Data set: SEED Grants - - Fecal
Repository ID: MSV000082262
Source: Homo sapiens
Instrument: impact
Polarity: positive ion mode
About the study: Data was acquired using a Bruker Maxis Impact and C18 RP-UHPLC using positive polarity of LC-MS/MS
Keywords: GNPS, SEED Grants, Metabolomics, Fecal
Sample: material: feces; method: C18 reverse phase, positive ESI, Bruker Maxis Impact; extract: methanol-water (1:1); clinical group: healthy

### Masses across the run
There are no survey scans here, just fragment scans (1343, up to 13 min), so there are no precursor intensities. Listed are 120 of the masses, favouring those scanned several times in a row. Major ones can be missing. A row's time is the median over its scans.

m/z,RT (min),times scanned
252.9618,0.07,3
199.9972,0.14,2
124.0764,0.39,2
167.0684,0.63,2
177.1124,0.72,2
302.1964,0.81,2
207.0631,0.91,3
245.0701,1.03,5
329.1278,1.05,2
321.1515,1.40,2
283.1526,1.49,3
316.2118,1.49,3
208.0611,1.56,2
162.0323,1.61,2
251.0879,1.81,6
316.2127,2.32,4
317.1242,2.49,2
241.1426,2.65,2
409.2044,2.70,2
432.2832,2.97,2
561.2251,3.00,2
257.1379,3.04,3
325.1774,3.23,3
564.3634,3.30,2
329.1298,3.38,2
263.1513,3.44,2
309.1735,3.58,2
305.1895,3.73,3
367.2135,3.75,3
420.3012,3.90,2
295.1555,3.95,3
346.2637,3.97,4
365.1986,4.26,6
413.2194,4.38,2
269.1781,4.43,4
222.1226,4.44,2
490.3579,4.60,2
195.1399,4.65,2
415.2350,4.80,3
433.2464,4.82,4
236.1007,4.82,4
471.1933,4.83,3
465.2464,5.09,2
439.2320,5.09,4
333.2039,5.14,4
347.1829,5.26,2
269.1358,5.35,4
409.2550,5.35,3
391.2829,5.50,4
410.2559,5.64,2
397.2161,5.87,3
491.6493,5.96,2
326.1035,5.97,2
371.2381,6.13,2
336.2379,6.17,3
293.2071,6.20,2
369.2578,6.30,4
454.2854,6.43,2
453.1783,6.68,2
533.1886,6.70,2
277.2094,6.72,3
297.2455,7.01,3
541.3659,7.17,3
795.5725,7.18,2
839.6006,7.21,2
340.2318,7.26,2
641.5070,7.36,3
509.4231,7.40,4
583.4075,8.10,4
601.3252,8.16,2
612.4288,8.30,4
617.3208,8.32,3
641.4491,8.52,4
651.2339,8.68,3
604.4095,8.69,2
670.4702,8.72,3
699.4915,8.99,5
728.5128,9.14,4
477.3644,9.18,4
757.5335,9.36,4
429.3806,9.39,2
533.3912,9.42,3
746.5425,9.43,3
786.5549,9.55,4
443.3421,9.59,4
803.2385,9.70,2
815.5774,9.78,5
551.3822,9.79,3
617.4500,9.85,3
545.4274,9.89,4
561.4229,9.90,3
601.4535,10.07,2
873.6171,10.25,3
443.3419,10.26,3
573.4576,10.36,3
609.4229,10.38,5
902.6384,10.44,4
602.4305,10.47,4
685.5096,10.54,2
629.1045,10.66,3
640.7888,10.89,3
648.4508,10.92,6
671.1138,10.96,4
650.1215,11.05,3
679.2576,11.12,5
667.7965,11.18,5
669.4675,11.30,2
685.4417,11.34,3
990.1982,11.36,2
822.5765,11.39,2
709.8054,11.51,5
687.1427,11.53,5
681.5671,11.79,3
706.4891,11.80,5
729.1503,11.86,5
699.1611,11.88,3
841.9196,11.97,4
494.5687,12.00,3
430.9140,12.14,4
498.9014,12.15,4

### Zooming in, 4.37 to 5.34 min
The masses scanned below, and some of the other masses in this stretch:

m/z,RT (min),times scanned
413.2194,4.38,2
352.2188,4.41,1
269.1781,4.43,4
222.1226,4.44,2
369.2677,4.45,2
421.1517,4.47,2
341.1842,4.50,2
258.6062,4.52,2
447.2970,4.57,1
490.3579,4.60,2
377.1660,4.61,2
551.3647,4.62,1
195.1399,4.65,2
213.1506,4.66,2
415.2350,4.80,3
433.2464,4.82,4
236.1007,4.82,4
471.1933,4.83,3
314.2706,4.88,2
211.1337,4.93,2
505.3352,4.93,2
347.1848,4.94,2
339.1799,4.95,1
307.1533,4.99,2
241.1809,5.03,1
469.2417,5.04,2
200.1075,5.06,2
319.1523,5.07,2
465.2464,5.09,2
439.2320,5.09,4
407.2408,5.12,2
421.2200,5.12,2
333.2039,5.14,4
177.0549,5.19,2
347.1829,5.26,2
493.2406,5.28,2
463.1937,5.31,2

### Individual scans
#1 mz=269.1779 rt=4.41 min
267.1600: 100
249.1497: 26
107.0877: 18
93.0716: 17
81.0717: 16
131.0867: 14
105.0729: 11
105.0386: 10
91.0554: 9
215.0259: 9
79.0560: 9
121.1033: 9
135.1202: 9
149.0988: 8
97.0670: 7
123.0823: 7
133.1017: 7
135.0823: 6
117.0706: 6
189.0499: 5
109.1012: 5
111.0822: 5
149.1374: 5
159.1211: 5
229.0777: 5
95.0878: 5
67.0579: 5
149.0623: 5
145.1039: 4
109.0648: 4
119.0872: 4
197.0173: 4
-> Ion formula probably C15H25O4+.

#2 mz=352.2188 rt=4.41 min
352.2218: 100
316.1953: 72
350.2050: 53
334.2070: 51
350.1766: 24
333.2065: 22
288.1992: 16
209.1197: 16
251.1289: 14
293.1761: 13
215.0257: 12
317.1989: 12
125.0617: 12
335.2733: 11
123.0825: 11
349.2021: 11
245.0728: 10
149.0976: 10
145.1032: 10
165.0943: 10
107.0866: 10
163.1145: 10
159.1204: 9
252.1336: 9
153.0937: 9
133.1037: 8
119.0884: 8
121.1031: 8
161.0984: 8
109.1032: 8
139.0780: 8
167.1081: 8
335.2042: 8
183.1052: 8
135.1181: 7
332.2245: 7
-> Precursor loses H2O to 334.2070, 2 H2O to 316.1953. Small ions: 135.1181 C10H15+, 125.0617 C7H9O2+, 123.0825 C8H11O+, 121.1031 C9H13+, 109.1032 C8H13+, 107.0866 C8H11+.

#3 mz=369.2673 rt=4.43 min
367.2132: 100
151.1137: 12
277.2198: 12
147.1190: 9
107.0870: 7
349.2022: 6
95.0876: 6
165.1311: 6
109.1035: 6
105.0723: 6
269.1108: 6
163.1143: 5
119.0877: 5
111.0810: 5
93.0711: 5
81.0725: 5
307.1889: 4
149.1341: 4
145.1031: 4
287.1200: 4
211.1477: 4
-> Small ions: 151.1137 C10H15O+, 107.0870 C8H11+, 95.0876 C7H11+.

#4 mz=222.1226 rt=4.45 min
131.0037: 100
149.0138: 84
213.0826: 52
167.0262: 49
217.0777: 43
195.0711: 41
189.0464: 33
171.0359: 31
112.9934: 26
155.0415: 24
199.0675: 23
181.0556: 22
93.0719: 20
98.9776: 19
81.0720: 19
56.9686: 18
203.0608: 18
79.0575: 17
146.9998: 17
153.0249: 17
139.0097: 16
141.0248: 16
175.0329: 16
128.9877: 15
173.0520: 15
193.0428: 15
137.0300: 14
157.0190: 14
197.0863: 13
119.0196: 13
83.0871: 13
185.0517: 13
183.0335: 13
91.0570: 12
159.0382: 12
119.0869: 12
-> Small ions: 93.0719 C7H9+, 83.0871 C6H11+, 81.0720 C6H9+.

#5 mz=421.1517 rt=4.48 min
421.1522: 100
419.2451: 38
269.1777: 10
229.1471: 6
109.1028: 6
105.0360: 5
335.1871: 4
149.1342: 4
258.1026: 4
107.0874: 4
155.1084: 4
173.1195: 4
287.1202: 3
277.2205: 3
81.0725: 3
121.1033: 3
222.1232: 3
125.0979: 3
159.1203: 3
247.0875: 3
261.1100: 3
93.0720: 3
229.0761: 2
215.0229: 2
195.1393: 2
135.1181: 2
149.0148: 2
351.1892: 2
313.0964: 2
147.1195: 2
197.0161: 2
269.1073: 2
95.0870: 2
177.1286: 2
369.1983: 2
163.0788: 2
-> Ion formula probably C19H26NaO9+. This ion alone may not settle the call.

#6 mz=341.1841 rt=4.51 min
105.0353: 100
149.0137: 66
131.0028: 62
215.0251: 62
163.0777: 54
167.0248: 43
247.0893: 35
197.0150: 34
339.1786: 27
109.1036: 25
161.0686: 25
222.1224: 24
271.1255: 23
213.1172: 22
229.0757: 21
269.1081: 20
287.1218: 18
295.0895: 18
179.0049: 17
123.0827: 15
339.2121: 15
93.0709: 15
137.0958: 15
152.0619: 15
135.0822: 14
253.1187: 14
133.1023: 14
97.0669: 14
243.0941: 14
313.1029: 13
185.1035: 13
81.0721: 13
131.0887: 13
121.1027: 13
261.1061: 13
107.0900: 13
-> Small ions: 121.1027 C9H13+, 97.0669 C6H9O+, 93.0709 C7H9+.

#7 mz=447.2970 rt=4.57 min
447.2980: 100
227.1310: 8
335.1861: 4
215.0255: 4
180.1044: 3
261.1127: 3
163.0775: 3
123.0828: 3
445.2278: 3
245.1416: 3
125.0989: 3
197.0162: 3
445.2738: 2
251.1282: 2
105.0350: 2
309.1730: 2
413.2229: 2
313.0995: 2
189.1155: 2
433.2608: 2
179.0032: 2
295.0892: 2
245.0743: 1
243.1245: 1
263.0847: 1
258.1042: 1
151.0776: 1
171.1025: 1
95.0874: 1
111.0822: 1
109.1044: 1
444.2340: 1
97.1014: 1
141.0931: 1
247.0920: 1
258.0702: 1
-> Small ions: 141.0931 C8H13O2+, 97.1014 C7H13+, 95.0874 C7H11+.

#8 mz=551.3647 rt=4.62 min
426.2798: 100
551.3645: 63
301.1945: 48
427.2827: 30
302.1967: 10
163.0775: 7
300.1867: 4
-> Ion formula probably C32H47N4O4+. Confidence 0.50.
Annotated peaks: m/z 163.0775 C10H11O2+ | m/z 551.3645 C32H47N4O4+ (precursor)

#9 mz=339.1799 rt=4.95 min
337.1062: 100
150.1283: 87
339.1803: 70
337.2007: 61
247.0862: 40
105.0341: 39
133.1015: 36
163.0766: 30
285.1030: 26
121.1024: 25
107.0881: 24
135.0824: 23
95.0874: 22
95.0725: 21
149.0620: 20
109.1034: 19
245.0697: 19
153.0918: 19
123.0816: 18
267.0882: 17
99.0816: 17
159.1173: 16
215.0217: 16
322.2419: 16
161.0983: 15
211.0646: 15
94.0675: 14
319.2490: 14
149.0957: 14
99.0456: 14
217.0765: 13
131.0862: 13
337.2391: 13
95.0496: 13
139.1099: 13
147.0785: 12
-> Precursor loses C6H12O6 to 159.1173. Small ions: 121.1024 C9H13+, 95.0874 C7H11+.

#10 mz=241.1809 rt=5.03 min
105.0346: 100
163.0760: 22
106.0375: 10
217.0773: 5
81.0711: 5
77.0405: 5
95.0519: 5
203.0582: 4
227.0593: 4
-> Formula candidates: C14H25O3+, score 0.38. Small ions: 81.0711 C6H9+.

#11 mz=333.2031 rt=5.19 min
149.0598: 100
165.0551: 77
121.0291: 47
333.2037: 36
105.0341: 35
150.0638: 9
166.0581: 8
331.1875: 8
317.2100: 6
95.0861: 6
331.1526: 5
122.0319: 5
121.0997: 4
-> Formula candidates: C18H30NaO4+, score 0.09.

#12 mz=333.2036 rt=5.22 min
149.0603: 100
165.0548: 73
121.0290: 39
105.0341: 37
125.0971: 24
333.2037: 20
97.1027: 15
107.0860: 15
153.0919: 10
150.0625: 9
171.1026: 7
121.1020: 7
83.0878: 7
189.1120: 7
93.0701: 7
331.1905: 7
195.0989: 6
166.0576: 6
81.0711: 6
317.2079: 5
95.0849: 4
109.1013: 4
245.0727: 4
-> Ion formula probably C20H29O4+. This scan alone may not settle the call. Confidence 0.71.
Annotated peaks: m/z 81.0711 C6H9+ | m/z 93.0701 C7H9+ | m/z 95.0849 C7H11+ | m/z 97.1027 C7H13+ | m/z 105.0341 C7H5O+ | m/z 107.0860 C8H11+ | m/z 109.1013 C8H13+ | m/z 121.0290 C7H5O2+ | m/z 121.1020 C9H13+ | m/z 125.0971 C8H13O+ | m/z 149.0603 C9H9O2+ | m/z 153.0919 C9H13O2+ | m/z 165.0548 C9H9O3+ | m/z 171.1026 C9H15O3+ | m/z 189.1120 C9H17O4+ | m/z 333.2037 C20H29O4+ (precursor)

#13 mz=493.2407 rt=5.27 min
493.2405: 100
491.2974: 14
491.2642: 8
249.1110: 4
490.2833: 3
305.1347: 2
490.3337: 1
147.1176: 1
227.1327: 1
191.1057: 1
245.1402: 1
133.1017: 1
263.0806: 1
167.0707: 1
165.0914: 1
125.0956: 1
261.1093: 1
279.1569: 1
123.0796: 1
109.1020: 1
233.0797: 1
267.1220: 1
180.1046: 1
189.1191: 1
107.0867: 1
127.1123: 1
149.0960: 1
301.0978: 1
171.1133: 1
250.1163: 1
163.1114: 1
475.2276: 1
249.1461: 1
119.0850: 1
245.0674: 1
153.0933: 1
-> Ion formula probably C24H38NaO9+. This ion alone may not settle the call.

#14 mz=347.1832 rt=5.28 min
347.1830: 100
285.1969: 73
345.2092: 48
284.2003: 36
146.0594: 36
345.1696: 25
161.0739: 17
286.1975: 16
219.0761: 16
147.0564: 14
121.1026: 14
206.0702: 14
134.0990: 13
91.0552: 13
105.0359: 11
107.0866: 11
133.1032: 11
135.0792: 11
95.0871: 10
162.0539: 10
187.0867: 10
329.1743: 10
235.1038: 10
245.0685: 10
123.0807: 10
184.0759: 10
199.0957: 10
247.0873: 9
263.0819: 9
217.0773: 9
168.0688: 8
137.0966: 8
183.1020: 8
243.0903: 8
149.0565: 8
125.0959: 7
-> Ion formula probably C20H27O5+. This scan alone may not settle the call.

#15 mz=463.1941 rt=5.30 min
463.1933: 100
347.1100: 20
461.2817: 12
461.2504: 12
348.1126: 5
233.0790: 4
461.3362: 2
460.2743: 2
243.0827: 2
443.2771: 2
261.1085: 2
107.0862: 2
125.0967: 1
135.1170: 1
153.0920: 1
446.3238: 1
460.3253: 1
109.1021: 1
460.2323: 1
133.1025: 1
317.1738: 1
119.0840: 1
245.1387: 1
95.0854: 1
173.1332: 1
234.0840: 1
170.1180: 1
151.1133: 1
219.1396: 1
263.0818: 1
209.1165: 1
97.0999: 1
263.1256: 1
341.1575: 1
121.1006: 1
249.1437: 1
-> Composition C22H32NaO9+; not identified further. This scan alone may not settle the call.

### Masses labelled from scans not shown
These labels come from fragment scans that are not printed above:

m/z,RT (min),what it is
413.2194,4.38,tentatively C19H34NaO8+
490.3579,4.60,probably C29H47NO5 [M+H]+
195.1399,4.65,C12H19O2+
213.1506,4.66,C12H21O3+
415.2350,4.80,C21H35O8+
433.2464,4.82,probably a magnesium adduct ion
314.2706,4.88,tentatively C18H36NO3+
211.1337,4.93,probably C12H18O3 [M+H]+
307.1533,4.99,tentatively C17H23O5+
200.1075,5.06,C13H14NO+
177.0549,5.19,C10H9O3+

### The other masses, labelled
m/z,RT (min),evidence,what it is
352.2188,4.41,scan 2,no label
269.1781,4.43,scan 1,tentatively C15H25O4+
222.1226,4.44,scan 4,no label
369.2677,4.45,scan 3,no label
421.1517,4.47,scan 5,tentatively C19H26NaO9+
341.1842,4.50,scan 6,no label
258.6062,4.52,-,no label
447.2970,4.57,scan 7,no label
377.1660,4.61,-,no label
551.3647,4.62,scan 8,tentatively C32H47N4O4+
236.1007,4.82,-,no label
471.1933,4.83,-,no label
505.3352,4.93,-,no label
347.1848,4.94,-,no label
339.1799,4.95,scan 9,no label
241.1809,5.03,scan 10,no label
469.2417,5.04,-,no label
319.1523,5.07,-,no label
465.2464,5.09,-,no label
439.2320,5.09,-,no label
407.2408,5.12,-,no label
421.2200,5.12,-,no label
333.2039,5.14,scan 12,tentatively C20H29O4+
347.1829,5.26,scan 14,tentatively C20H27O5+
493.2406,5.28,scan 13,tentatively C24H38NaO9+
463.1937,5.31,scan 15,probably C22H32NaO9+